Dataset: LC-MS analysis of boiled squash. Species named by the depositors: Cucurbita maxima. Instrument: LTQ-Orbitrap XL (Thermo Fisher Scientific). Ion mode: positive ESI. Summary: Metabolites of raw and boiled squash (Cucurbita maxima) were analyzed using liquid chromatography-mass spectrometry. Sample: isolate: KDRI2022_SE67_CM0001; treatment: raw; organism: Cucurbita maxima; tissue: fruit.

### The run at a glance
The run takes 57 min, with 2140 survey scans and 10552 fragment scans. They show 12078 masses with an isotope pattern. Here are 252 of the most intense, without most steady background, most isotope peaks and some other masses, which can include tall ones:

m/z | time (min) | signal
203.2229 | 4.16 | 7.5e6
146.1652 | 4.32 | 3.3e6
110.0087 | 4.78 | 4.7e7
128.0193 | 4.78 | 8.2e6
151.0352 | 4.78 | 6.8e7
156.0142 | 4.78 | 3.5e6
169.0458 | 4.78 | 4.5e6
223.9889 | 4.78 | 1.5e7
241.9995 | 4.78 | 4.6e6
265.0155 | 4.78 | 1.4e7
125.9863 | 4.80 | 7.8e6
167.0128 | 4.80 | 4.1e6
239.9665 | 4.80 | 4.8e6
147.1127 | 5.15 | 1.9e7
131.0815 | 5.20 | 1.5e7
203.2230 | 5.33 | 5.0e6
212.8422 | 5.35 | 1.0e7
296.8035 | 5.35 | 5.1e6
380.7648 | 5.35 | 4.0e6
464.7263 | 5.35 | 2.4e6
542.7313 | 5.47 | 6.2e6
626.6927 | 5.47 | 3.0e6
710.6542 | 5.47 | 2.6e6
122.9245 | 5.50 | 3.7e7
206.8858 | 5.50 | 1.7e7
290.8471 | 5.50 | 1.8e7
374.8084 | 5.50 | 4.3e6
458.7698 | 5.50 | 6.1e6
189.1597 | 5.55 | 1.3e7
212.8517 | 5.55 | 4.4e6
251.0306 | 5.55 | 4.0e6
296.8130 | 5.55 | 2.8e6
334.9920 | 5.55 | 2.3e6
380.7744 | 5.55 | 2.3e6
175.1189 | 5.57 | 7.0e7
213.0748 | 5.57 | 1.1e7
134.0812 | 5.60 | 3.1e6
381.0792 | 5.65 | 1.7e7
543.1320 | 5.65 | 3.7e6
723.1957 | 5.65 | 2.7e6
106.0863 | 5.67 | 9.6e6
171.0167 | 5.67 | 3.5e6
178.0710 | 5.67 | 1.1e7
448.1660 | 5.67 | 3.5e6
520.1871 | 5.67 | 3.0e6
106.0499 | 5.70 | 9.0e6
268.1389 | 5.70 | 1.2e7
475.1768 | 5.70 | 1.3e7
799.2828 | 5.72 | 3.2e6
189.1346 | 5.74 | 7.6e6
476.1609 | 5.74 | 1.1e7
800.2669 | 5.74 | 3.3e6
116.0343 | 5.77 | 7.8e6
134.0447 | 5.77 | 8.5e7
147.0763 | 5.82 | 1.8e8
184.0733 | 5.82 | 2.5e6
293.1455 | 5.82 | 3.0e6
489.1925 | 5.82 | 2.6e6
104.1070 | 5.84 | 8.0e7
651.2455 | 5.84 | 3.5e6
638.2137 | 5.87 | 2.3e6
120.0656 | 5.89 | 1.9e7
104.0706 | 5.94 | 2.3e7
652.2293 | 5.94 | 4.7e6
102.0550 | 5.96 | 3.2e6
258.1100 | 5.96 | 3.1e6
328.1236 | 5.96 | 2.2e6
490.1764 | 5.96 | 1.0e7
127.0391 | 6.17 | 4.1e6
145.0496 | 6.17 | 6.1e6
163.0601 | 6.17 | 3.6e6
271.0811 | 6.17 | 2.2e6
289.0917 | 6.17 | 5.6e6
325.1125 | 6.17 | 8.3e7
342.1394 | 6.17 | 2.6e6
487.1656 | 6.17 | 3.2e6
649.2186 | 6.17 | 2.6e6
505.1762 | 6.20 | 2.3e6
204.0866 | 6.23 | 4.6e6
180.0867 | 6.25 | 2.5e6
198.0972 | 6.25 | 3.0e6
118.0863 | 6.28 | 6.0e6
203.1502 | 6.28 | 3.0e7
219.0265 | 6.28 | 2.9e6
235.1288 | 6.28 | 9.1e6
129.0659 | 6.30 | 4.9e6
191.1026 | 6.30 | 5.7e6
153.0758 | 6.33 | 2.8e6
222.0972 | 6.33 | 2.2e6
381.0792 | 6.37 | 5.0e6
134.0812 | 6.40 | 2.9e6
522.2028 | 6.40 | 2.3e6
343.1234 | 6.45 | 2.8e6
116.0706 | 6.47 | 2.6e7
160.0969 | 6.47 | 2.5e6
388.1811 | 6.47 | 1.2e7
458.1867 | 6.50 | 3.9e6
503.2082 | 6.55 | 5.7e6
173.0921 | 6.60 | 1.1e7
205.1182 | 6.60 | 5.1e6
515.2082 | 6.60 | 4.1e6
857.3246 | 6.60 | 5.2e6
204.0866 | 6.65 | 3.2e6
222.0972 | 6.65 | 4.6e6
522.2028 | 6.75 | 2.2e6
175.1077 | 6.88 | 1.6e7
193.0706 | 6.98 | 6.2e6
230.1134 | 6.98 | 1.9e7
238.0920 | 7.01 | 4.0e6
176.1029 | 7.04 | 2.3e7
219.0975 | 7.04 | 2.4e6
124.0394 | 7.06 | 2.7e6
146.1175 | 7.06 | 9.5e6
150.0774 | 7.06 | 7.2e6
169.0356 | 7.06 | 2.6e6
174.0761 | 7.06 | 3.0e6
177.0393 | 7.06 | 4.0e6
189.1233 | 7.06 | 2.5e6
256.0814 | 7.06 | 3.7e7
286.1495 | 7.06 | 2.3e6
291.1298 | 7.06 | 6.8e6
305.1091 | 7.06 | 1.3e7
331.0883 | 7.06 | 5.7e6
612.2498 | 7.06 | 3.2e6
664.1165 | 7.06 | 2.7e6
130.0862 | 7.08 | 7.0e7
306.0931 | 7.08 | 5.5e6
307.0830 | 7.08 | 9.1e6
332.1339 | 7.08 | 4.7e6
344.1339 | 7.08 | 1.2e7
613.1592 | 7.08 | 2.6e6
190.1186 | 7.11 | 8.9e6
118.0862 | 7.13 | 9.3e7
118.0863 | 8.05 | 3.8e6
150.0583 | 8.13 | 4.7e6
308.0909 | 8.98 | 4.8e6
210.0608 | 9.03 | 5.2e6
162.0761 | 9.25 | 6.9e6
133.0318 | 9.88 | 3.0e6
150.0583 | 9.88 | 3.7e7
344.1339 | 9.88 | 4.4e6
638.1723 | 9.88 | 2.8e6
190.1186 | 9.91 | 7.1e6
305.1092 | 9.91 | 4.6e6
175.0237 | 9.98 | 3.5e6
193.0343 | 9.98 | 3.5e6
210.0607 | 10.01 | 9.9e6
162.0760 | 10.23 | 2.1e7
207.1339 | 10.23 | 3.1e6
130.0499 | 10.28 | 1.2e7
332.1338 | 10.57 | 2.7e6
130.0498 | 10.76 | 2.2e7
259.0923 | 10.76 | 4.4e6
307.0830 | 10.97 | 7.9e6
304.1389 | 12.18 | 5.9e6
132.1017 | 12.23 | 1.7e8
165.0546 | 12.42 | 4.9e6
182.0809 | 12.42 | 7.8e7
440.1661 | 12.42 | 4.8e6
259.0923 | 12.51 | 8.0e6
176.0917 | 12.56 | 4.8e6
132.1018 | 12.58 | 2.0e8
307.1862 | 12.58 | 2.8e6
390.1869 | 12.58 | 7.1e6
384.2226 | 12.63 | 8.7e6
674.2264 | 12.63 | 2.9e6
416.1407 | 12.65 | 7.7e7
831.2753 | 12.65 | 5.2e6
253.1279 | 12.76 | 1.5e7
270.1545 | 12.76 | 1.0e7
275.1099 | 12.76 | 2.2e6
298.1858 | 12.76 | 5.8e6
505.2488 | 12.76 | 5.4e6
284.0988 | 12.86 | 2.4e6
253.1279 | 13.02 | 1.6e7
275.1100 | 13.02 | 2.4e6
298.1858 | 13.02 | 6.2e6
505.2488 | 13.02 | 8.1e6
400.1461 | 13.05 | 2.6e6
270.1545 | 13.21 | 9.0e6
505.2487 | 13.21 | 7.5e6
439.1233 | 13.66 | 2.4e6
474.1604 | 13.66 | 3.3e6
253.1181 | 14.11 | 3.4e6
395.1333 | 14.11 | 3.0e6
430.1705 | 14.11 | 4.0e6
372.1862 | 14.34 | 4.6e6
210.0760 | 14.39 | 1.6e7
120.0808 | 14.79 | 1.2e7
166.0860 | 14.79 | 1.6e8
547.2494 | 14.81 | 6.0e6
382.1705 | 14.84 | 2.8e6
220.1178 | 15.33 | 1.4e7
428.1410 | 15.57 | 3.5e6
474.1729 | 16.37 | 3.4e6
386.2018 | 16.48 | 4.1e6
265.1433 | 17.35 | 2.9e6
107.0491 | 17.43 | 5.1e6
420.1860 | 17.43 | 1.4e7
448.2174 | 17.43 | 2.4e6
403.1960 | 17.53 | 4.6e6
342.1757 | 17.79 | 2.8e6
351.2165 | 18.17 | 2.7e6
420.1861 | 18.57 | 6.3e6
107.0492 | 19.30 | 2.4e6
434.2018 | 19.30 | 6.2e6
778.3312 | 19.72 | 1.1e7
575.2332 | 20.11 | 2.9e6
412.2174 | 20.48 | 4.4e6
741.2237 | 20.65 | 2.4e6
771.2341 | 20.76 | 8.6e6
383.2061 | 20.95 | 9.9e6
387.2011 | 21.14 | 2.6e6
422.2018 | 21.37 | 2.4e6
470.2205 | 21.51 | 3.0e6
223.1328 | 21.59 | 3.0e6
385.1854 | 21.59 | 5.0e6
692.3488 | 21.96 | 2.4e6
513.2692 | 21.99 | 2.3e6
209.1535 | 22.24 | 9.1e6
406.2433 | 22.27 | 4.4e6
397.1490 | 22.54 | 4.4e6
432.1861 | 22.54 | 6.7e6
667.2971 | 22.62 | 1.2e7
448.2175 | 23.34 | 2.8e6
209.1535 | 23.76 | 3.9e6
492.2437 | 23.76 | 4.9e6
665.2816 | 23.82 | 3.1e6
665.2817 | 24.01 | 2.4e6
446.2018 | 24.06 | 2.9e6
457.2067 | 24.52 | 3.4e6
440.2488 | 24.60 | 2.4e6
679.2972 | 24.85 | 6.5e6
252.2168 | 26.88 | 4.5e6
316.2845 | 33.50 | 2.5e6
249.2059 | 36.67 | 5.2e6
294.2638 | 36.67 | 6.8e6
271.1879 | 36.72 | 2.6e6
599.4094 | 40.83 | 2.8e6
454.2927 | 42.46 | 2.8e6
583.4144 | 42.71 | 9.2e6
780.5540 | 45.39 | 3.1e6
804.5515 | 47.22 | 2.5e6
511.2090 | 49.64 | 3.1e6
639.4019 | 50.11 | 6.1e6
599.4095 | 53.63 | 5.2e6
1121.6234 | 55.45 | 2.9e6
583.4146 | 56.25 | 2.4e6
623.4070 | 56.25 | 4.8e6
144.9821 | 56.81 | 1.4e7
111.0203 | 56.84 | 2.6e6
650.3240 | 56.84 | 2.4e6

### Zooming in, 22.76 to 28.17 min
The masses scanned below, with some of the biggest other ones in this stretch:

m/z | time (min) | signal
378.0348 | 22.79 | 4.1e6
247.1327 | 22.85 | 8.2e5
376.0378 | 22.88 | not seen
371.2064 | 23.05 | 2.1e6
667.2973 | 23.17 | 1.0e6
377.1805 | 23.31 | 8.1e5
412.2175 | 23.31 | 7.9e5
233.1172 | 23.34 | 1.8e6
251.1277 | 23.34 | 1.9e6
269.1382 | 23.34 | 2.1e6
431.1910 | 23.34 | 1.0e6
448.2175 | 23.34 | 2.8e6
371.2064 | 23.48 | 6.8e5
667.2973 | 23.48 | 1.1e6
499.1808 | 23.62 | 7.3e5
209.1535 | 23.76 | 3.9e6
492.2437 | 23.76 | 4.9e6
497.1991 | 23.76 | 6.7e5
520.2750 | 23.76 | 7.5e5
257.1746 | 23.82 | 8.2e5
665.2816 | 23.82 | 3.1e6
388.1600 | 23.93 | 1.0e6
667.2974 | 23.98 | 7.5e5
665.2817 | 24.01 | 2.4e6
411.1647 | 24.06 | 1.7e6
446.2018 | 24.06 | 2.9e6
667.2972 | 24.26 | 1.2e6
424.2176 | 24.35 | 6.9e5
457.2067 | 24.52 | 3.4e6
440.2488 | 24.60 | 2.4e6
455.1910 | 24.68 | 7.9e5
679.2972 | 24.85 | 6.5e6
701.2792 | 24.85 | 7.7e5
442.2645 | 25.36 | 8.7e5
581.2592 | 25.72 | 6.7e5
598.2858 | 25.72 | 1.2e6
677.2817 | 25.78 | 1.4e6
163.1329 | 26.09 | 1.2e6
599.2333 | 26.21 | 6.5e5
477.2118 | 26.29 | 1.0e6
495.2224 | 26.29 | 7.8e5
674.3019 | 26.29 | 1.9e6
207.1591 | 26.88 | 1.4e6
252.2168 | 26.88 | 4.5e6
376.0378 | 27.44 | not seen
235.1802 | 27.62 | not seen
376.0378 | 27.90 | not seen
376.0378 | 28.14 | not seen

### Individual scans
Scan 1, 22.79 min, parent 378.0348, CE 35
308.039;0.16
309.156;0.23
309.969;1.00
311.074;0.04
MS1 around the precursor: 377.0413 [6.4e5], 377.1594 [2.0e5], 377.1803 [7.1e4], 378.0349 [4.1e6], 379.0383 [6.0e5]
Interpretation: [M+H]+ of C15H16Cl3N3O2, probably Prochloraz, CCCN(CCOc1c(Cl)cc(Cl)cc1Cl)C(=O)n1ccnc1. The selected precursor is its M+2 isotope peak. Estimated probability 0.75.

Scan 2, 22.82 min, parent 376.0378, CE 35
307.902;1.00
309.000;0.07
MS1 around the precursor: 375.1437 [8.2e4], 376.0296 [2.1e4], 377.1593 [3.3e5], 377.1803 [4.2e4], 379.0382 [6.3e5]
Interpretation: Ion formula C15H17Cl3N3O2+; adduct and structure open. A better scan would help confirm this. Much of the strong signal is not assigned to this ion.

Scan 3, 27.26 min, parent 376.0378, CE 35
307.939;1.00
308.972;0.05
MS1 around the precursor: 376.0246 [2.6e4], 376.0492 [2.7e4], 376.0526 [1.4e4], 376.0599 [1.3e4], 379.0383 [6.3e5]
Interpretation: Ion formula probably C15H17Cl3N3O2+. A better scan would help confirm this. Much of the strong signal is not assigned to this ion.

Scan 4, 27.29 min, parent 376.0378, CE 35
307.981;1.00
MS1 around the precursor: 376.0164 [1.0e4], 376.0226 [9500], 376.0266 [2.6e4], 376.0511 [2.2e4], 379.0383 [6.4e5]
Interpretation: Ion formula probably C15H17Cl3N3O2+. A better scan would help confirm this.

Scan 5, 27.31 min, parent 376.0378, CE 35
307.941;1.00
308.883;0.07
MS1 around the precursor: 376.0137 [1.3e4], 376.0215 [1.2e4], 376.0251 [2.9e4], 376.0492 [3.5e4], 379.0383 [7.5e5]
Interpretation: Ion formula probably C15H17Cl3N3O2+. A better scan would help confirm this. Much of the strong signal is not assigned to this ion.

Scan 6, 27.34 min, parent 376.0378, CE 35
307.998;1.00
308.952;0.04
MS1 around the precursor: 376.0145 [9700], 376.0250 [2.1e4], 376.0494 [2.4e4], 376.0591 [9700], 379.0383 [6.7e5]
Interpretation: [M+H]+ of C15H16Cl3N3O2, probably Prochloraz, CCCN(CCOc1c(Cl)cc(Cl)cc1Cl)C(=O)n1ccnc1. A better scan would help confirm this. Estimated probability 0.81.
Annotated peaks:
- 307.998: C12H13Cl3NO2+ (loss of C3H4N2)
Possible structures for C15H16Cl3N3O2 [M+H]+ (probability):
- 0.81 Prochloraz, CCCN(CCOc1c(Cl)cc(Cl)cc1Cl)C(=O)n1ccnc1
- 0.19 something else

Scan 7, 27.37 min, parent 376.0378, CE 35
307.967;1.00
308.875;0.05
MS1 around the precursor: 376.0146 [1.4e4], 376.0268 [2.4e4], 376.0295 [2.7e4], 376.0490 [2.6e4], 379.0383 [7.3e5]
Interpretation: [M+H]+ of C15H16Cl3N3O2, probably Prochloraz, CCCN(CCOc1c(Cl)cc(Cl)cc1Cl)C(=O)n1ccnc1. A better scan would help confirm this. Estimated probability 0.83.
Possible structures for C15H16Cl3N3O2 [M+H]+ (probability):
- 0.83 Prochloraz, CCCN(CCOc1c(Cl)cc(Cl)cc1Cl)C(=O)n1ccnc1
- 0.17 something else

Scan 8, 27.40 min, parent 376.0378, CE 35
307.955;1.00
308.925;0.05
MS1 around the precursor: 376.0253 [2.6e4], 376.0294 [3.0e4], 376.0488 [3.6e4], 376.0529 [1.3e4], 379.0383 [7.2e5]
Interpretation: Ion formula C15H17Cl3N3O2+; adduct and structure open. A better scan would help confirm this. Much of the strong signal is not assigned to this ion.

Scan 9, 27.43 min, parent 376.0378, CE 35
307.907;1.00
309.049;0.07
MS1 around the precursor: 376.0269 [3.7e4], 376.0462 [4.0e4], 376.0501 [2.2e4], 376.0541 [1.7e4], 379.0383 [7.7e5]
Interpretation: Ion formula C15H17Cl3N3O2+; adduct and structure open. A better scan would help confirm this. Much of the strong signal is not assigned to this ion.

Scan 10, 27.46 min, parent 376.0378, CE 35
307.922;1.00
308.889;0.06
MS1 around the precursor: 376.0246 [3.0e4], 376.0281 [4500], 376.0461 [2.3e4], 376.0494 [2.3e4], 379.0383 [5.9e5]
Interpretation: Ion formula C15H17Cl3N3O2+; adduct and structure open. A better scan would help confirm this. Much of the strong signal is not assigned to this ion.

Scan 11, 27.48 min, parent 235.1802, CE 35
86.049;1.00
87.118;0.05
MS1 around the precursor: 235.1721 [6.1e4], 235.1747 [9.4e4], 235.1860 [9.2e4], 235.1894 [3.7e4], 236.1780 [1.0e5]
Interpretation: Ion formula probably C14H23N2O+. Estimated probability 0.61.
Annotated peaks:
- 87.118: C6H15+ (loss of C8H8N2O)

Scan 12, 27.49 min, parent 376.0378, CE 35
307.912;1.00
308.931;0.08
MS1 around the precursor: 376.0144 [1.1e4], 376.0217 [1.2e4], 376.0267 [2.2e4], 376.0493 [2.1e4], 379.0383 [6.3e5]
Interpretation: Ion formula C15H17Cl3N3O2+; adduct and structure open. A better scan would help confirm this. Much of the strong signal is not assigned to this ion.

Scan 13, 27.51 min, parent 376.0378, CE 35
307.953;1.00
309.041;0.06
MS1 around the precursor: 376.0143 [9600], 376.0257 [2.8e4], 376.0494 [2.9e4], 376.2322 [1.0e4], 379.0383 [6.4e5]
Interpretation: Ion formula C15H17Cl3N3O2+; adduct and structure open. A better scan would help confirm this. Much of the strong signal is not assigned to this ion.

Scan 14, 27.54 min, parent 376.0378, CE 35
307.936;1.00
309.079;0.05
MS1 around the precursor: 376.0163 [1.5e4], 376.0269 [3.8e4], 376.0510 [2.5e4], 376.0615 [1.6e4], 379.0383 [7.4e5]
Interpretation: Ion formula C15H17Cl3N3O2+; adduct and structure open. A better scan would help confirm this. Much of the strong signal is not assigned to this ion.

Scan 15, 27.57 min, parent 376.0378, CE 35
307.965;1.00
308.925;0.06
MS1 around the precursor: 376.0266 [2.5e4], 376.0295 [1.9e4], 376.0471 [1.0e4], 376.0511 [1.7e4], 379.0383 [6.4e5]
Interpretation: [M+H]+ of C15H16Cl3N3O2; best candidate, uncertain: Prochloraz, CCCN(CCOc1c(Cl)cc(Cl)cc1Cl)C(=O)n1ccnc1. Estimated probability 0.69. Likely class: Phenol ethers. A better scan would help confirm this.
Possible structures for C15H16Cl3N3O2 [M+H]+ (probability):
- 0.69 Prochloraz, CCCN(CCOc1c(Cl)cc(Cl)cc1Cl)C(=O)n1ccnc1
- 0.31 something else

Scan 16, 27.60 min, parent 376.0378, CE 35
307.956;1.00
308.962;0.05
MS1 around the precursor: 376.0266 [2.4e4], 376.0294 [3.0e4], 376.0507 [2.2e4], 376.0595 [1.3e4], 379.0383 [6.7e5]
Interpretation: Ion formula C15H17Cl3N3O2+; adduct and structure open. A better scan would help confirm this. Much of the strong signal is not assigned to this ion.

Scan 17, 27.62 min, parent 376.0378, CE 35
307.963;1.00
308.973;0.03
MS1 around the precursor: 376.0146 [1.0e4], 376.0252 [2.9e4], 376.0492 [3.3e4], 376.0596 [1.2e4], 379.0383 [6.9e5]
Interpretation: Ion formula C15H17Cl3N3O2+; adduct and structure open. A better scan would help confirm this. Much of the strong signal is not assigned to this ion.

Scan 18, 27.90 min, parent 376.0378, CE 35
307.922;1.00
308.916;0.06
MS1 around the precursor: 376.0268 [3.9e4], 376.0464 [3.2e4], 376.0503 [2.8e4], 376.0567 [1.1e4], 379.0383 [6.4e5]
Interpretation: Ion formula probably C15H17Cl3N3O2+. Much of the strong signal is not assigned to this ion.

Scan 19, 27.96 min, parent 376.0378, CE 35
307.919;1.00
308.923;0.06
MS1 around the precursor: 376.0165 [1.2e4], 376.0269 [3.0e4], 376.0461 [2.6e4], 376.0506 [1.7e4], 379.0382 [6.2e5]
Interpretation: Ion formula probably C15H17Cl3N3O2+. A better scan would help confirm this. Much of the strong signal is not assigned to this ion.

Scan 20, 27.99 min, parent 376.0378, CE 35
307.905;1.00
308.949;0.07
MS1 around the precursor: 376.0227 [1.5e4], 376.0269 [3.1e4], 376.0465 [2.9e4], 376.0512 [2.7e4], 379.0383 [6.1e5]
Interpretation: Ion formula probably C15H17Cl3N3O2+. A better scan would help confirm this. Much of the strong signal is not assigned to this ion.

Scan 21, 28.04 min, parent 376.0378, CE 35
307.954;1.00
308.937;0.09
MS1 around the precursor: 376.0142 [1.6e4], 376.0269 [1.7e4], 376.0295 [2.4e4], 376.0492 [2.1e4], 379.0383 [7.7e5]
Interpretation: Ion formula probably C15H17Cl3N3O2+. A better scan would help confirm this. Much of the strong signal is not assigned to this ion.

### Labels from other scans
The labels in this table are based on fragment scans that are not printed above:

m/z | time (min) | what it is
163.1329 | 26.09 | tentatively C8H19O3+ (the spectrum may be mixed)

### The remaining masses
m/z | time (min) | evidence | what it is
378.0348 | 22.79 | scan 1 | perhaps an isotope peak of C15H17Cl3N3O2+
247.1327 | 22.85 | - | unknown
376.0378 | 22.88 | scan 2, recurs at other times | probably C15H17Cl3N3O2+ (the spectrum may be mixed) (not in the survey scan, so doubtful) (perhaps background, or a peak's tail)
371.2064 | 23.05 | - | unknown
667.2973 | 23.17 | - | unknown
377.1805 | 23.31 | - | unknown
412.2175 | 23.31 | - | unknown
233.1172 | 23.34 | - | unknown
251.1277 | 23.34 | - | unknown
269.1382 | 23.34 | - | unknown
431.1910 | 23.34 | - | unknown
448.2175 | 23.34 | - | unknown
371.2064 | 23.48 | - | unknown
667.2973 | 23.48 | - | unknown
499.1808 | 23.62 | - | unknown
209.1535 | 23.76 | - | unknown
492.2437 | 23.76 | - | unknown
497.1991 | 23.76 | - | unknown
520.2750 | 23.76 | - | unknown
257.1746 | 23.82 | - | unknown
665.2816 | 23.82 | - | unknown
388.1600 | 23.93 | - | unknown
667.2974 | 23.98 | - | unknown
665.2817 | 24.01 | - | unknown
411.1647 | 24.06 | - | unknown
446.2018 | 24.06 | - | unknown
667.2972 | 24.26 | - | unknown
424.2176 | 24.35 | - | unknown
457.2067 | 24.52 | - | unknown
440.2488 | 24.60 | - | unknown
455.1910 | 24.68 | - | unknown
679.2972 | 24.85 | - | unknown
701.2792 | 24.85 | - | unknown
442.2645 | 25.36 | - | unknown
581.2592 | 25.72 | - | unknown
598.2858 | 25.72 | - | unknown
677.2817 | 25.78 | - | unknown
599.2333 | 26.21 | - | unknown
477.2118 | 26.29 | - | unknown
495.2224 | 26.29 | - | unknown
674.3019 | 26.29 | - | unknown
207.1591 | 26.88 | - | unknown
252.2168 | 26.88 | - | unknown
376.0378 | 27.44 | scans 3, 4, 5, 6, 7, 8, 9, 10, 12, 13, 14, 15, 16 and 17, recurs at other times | likely Prochloraz, C15H16Cl3N3O2 [M+H]+ (not in the survey scan, so doubtful) (perhaps background, or a peak's tail)
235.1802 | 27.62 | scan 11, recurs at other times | tentatively C14H23N2O+ (not in the survey scan, so doubtful) (perhaps background, or a peak's tail)
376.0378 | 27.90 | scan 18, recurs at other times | tentatively C15H17Cl3N3O2+ (the spectrum may be mixed) (not in the survey scan, so doubtful) (perhaps background, or a peak's tail)
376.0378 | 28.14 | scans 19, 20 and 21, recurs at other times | tentatively C15H17Cl3N3O2+ (the spectrum may be mixed) (not in the survey scan, so doubtful) (perhaps background, or a peak's tail)